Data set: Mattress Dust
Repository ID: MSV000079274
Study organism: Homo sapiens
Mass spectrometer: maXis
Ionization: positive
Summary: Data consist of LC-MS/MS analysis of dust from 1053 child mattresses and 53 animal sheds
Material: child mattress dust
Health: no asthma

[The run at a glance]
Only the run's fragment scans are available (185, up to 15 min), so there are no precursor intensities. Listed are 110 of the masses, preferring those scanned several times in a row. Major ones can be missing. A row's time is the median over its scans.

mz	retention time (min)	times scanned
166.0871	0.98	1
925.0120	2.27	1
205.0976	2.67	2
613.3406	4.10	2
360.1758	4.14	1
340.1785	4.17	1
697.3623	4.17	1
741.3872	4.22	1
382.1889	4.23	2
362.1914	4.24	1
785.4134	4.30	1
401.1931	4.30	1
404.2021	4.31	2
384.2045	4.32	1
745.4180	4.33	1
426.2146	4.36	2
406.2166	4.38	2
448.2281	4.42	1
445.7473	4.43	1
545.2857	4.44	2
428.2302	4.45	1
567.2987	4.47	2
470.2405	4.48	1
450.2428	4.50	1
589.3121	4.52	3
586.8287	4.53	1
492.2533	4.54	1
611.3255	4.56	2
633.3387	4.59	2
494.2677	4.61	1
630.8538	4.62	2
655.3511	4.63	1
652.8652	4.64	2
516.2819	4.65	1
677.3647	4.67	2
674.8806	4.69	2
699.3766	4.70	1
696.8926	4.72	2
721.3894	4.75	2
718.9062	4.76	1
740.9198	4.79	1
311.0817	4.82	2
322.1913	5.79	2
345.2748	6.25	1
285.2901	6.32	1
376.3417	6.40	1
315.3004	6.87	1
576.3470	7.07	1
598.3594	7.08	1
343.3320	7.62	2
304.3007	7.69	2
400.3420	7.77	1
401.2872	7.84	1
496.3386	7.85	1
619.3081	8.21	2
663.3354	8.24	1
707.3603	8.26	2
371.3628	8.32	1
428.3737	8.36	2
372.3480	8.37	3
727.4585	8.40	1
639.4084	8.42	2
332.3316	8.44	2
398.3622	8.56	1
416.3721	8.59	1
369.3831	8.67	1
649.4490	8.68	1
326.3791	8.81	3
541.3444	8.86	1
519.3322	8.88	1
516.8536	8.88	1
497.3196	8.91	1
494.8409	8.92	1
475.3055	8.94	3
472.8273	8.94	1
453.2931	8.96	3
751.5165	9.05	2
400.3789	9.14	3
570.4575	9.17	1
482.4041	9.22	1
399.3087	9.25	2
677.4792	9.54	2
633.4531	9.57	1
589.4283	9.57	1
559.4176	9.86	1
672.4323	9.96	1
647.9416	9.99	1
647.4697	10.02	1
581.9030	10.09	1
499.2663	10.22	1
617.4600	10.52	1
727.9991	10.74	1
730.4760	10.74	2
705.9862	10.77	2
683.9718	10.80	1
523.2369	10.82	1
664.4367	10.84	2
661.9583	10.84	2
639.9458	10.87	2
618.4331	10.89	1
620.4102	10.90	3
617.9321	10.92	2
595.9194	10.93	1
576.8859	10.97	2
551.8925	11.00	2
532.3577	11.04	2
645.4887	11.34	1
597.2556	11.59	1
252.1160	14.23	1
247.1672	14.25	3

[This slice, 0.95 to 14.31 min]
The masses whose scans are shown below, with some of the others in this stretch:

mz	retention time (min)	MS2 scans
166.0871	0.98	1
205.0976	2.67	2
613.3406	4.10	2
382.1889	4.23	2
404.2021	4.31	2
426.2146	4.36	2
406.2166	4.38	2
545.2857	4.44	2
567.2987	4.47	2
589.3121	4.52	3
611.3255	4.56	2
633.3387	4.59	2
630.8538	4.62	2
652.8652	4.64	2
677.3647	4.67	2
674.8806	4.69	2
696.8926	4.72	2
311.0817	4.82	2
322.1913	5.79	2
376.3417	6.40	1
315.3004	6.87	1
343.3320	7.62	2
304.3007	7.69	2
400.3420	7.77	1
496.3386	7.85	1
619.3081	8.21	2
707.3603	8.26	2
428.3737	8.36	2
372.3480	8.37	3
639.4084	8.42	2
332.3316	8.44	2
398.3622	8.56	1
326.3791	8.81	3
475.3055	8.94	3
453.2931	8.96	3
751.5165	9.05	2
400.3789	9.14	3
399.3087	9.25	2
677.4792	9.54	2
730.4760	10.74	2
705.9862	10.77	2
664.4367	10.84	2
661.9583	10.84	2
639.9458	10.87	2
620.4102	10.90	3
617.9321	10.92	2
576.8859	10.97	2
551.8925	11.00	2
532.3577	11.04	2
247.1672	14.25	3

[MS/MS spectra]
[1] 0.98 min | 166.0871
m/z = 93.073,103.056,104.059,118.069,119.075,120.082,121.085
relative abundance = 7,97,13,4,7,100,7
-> Best structure, with high confidence: Phenylalanine, NC(Cc1ccccc1)C(=O)O (C9H11NO2, [M+H]+). Estimated probability 0.92. Class: Carboxylic acids and derivatives.
Peaks: 103.056 C8H7+ (CH5NO2 lost); 120.082 C8H10N+ phenylalanine immonium
Candidates for C9H11NO2 [M+H]+, with the chance of each: Phenylalanine, NC(Cc1ccccc1)C(=O)O 0.92; something else 0.08

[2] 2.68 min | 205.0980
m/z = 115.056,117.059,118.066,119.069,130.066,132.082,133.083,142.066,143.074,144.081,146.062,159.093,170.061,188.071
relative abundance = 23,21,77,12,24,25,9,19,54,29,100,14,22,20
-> Putatively Tryptophan (C11H12N2O2, [M+H]+): NC(Cc1c[nH]c2ccccc12)C(=O)O. Class: Organoheterocyclic compounds / Indoles and derivatives.
Peaks: 118.066 C8H8N+ from *c1c[nH]c2ccccc12; 130.066 C9H8N+ indolylmethyl (quinolinium); 132.082 C9H10N+ from *Cc1c[nH]c2ccccc12; 142.066 C10H8N+ (CH5NO2 lost); 144.081 C10H10N+ (CH3NO2 lost); 159.093 C10H11N2+ tryptophan immonium; 170.061 C11H8NO+ (H2O + NH3 lost); 188.071 C11H10NO2+ (NH3 lost)

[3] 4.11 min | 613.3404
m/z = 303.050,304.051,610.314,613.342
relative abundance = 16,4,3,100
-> Composition C26H54NaO14+; not identified further. Another ion of the same compound would help confirm this.

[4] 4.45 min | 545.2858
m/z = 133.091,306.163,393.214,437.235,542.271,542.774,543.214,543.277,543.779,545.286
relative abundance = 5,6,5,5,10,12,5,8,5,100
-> Tentative composition C26H33N12O2+. Another ion of the same compound would help confirm this.

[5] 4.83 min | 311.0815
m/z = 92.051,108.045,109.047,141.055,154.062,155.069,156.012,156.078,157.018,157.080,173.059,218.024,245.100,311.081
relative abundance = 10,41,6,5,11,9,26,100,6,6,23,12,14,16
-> Likely Sulfadimethoxine, COc1cc(NS(=O)(=O)c2ccc(N)cc2)nc(OC)n1 (C12H14N4O4S, [M+H]+). Estimated probability 0.79. Class: Benzene and substituted derivatives.
Peaks: 108.045 C6H6NO+; 141.055 C7H9O3+ (C5H6N4OS lost); 154.062 C6H8N3O2+ from *Nc1cc(OC)nc(OC)n1; 155.069 C8H11O3+ (C4H4N4OS lost); 156.012 C6H6NO2S+ from *S(=O)(=O)c1ccc(N)cc1; 156.078 C6H10N3O2+ from *Nc1cc(OC)nc(OC)n1; 218.024 C6H8N3O4S+ from *S(=O)(=O)Nc1cc(OC)nc(OC)n1; 311.081 C12H15N4O4S+ precursor
Candidates for C12H14N4O4S [M+H]+, with the chance of each: Sulfadimethoxine, COc1cc(NS(=O)(=O)c2ccc(N)cc2)nc(OC)n1 0.79; sulphamoprine, COc1cc(OC)nc(NS(=O)(=O)c2ccc(N)cc2)n1 0.09; Sulfadoxine, COc1ncnc(NS(=O)(=O)c2ccc(N)cc2)c1OC 0.05; something else 0.07

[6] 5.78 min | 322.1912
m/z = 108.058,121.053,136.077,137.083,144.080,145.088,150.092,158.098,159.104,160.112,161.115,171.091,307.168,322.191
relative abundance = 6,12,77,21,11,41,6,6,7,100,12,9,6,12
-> Composition C20H24N3O+; not identified further. Estimated probability 1.00.
Peaks: 136.077 C8H10NO+ (C12H14N2 lost); 144.080 C10H10N+ (C10H14N2O lost); 150.092 C9H12NO+ (C11H12N2 lost); 158.098 C11H12N+ (C9H12N2O lost); 160.112 C11H14N+ (C9H10N2O lost); 171.091 C11H11N2+ (C9H13NO lost); 322.191 C20H24N3O+ precursor

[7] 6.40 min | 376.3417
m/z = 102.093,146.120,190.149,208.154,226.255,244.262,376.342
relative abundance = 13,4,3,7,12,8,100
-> Composition C21H46NO4+; not identified further. Estimated probability 0.99. Class: Organonitrogen compounds.
Peaks: 102.093 C5H12NO+; 208.154 C9H22NO4+ (C12H24 lost); 226.255 C15H32N+ (C6H14O4 lost); 244.262 C15H34NO+ (C6H12O3 lost); 376.342 C21H46NO4+ precursor

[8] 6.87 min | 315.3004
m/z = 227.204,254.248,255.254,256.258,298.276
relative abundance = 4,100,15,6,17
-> C18H39N2O2+; most likely C18H38N2O2 as [M+H]+. No structure assigned. Estimated probability 0.99.
Peaks: 254.248 C16H32NO+ (C2H7NO lost); 298.276 C18H36NO2+ (NH3 lost)

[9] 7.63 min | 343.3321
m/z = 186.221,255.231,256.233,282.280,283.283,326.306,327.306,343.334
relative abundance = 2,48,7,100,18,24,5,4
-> C20H43N2O2+; most likely C20H42N2O2 as [M+H]+. No structure assigned. Estimated probability 0.98.
Peaks: 255.231 C16H31O2+ (C4H12N2 lost); 282.280 C18H36NO+ (C2H7NO lost); 326.306 C20H40NO2+ (NH3 lost); 343.334 C20H43N2O2+ precursor

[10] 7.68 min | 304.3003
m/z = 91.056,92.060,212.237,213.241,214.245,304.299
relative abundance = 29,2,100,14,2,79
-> [M]+ of C21H38N: Benzododecinium, CCCCCCCCCCCC[N+](C)(C)Cc1ccccc1, or an isomer much like it. Estimated probability 0.97. Class: Benzene and substituted derivatives.
Peaks: 91.056 C7H7+; 212.237 C14H30N+ (C7H8 lost); 304.299 C21H38N+ precursor

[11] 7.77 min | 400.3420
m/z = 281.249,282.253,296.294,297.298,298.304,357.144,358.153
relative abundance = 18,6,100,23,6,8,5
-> Composition C23H46NO4+; not identified further. Estimated probability 0.98.
Peaks: 281.249 C18H33O2+ (C5H13NO2 lost); 296.294 C19H38NO+ (C4H8O3 lost)

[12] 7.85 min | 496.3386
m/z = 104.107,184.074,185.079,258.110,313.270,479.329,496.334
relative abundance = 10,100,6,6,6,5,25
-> Level 3: LPC 16:0 | C24H50NO7P | [M+H]+.
Peaks: 104.107 C5H14NO+; 496.334 C24H51NO7P+ precursor

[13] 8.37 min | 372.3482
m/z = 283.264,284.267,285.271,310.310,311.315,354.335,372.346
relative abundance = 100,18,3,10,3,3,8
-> C22H46NO3+; most likely C22H45NO3 as [M+H]+. No structure assigned. Estimated probability 0.82.
Peaks: 283.264 C18H35O2+ (C4H11NO lost); 310.310 C20H40NO+ (C2H6O2 lost); 372.346 C22H46NO3+ precursor
Candidates for C22H46NO3 [M]+, with the chance of each: 2-hexadecanoyloxyethyl-(2-hydroxyethyl)-dimethylazanium, CCCCCCCCCCCCCCCC(=O)OCC[N+](C)(C)CCO 0.11; something else 0.89

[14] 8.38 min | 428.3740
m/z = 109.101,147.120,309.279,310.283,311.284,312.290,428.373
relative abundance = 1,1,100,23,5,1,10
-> [M]+ of C25H50NO4; a weak lead is CCCCCCCCC=CCCCCCCCC(=O)OCC[N+](C)(CCO)CCO or something close to it. Estimated probability 0.59.
Peaks: 309.279 C20H37O2+ (C5H13NO2 lost); 428.373 C25H50NO4+ precursor

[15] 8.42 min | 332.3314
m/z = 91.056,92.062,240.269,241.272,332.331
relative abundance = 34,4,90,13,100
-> [M]+ of C23H42N: Benzyl-dimethyl-tetradecylammonium, CCCCCCCCCCCCCC[N+](C)(C)Cc1ccccc1, or an isomer much like it. Estimated probability 0.97. Class: Benzene and substituted derivatives.
Peaks: 91.056 C7H7+; 240.269 C16H34N+ (C7H8 lost); 332.331 C23H42N+ precursor

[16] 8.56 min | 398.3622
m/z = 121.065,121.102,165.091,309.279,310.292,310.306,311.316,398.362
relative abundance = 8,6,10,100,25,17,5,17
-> Composition C24H48NO3+; not identified further. Estimated probability 0.98. Class: Fatty Acyls.
Peaks: 121.065 C8H9O+; 121.102 C9H13+; 165.091 C10H13O2+; 309.279 C20H37O2+ (C4H11NO lost); 398.362 C24H48NO3+ precursor
Candidates for C24H48NO3 [M]+, with the chance of each: CCCCCCCCC=CCCCCCCCC(=O)OCC[N+](C)(C)CCO 0.19; something else 0.81

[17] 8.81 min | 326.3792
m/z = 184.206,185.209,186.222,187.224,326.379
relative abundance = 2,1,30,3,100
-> [M]+ of C22H48N: Didecyl-dimethylammonium, CCCCCCCCCC[N+](C)(C)CCCCCCCCCC, or an isomer much like it. Estimated probability 0.96. Class: Organonitrogen compounds.
Peaks: 184.206 C12H26N+ (C10H22 lost); 186.222 C12H28N+ (C10H20 lost); 326.379 C22H48N+ precursor

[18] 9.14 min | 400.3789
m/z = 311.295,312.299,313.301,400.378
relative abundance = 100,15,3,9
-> [M]+ of C24H50NO3; a weak lead is 2-hydroxyethyl-dimethyl-(2-octadecanoyloxyethyl)azanium, CCCCCCCCCCCCCCCCCC(=O)OCC[N+](C)(C)CCO or something close to it. Estimated probability 0.59.
Peaks: 311.295 C20H39O2+ (C4H11NO lost); 400.378 C24H50NO3+ precursor

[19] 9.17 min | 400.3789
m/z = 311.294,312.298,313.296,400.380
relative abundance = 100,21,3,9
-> [M]+ of C24H50NO3; a weak lead is 2-hydroxyethyl-dimethyl-(2-octadecanoyloxyethyl)azanium, CCCCCCCCCCCCCCCCCC(=O)OCC[N+](C)(C)CCO or something close to it. Estimated probability 0.59.
Peaks: 311.294 C20H39O2+ (C4H11NO lost); 400.380 C24H50NO3+ precursor

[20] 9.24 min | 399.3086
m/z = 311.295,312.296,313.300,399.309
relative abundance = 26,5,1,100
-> [M+Na]+ of C21H44O5; a weak lead is 2-[2-[2-(2-tridecan-7-yloxyethoxy)ethoxy]ethoxy]ethanol, CCCCCCC(CCCCCC)OCCOCCOCCOCCO or something close to it. Estimated probability 0.52. Class: Organooxygen compounds. Another ion of the same compound would help confirm this.
Peaks: 311.295 C20H39O2+; 399.309 C21H44NaO5+ precursor

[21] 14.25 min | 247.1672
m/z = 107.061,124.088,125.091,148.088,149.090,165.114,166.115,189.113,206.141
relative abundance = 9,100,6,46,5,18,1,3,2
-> Tentative composition C12H19N6+. Estimated probability 0.74.
Peaks: 107.061 C6H7N2+ (C6H12N4 lost); 124.088 C6H10N3+ (C6H9N3 lost); 148.088 C8H10N3+ (C4H9N3 lost); 165.114 C8H13N4+ (C4H6N2 lost)

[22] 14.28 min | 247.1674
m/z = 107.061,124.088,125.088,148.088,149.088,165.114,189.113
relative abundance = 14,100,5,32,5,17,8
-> Tentative composition C12H19N6+. Estimated probability 0.74.
Peaks: 107.061 C6H7N2+ (C6H12N4 lost); 124.088 C6H10N3+ (C6H9N3 lost); 148.088 C8H10N3+ (C4H9N3 lost); 165.114 C8H13N4+ (C4H6N2 lost); 189.113 C10H13N4+ (C2H6N2 lost)

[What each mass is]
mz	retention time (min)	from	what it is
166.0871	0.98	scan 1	Phenylalanine, C9H11NO2 [M+H]+
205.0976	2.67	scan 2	putatively Tryptophan, C11H12N2O2 [M+H]+
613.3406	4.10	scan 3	probably C26H54NaO14+
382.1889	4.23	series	probably a PEG-type polymer or detergent, one of a series 44.026 Da apart in neutral mass
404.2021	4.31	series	probably a PEG-type polymer or detergent, one of a series 44.026 Da apart in neutral mass
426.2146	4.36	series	probably a PEG-type polymer or detergent, one of a series 44.026 Da apart in neutral mass
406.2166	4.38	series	probably a PEG-type polymer or detergent, one of a series 44.026 Da apart in neutral mass
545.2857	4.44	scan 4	tentatively C26H33N12O2+
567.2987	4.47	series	probably a PEG-type polymer or detergent, one of a series 44.026 Da apart in neutral mass
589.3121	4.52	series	probably a PEG-type polymer or detergent, one of a series 44.026 Da apart in neutral mass
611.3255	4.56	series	probably a PEG-type polymer or detergent, one of a series 44.026 Da apart in neutral mass
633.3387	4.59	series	probably a PEG-type polymer or detergent, one of a series 44.026 Da apart in neutral mass
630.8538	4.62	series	probably a PEG-type polymer or detergent, one of a series 44.026 Da apart in neutral mass
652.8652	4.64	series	probably a PEG-type polymer or detergent, one of a series 44.026 Da apart in neutral mass
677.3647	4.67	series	probably a PEG-type polymer or detergent, one of a series 44.026 Da apart in neutral mass
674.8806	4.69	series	probably a PEG-type polymer or detergent, one of a series 44.026 Da apart in neutral mass
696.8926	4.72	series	probably a PEG-type polymer or detergent, one of a series 44.026 Da apart in neutral mass
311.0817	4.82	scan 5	likely Sulfadimethoxine, C12H14N4O4S [M+H]+, often an added standard
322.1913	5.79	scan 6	C20H24N3O+
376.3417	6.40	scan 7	C21H46NO4+
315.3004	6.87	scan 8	probably C18H38N2O2 [M+H]+
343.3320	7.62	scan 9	probably C20H42N2O2 [M+H]+
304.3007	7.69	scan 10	Benzododecinium or an isomer, C21H38N [M]+, usually a lab contaminant
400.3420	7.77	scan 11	C23H46NO4+
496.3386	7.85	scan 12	LPC 16:0, C24H50NO7P [M+H]+
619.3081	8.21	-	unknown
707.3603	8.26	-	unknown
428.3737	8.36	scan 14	tentatively CCCCCCCCC=CCCCCCCCC(=O)OCC[N+](C)(CCO)CCO or an isomer, C25H50NO4 [M]+, usually a lab contaminant
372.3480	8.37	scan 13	probably C22H45NO3 [M+H]+
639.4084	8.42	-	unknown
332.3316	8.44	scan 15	Benzyl-dimethyl-tetradecylammonium or an isomer, C23H42N [M]+, usually a lab contaminant
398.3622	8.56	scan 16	C24H48NO3+
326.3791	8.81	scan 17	Didecyl-dimethylammonium or an isomer, C22H48N [M]+, usually a lab contaminant
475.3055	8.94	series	probably a PEG-type polymer or detergent, one of a series 44.026 Da apart in neutral mass
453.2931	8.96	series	probably a PEG-type polymer or detergent, one of a series 44.026 Da apart in neutral mass
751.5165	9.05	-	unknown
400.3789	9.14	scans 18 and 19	tentatively 2-hydroxyethyl-dimethyl-(2-octadecanoyloxyethyl)azanium or an isomer, C24H50NO3 [M]+, usually a lab contaminant
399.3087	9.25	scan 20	tentatively 2-[2-[2-(2-tridecan-7-yloxyethoxy)ethoxy]ethoxy]ethanol or an isomer, C21H44O5 [M+Na]+, usually a lab contaminant
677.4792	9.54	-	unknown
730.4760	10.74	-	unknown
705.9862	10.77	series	probably a PEG-type polymer or detergent, one of a series 44.026 Da apart in neutral mass
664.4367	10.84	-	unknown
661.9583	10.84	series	probably a PEG-type polymer or detergent, one of a series 44.026 Da apart in neutral mass
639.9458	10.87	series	probably a PEG-type polymer or detergent, one of a series 44.026 Da apart in neutral mass
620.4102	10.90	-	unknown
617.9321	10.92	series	probably a PEG-type polymer or detergent, one of a series 44.026 Da apart in neutral mass
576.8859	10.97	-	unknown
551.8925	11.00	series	probably a PEG-type polymer or detergent, one of a series 44.026 Da apart in neutral mass
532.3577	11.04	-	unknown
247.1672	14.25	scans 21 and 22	tentatively C12H19N6+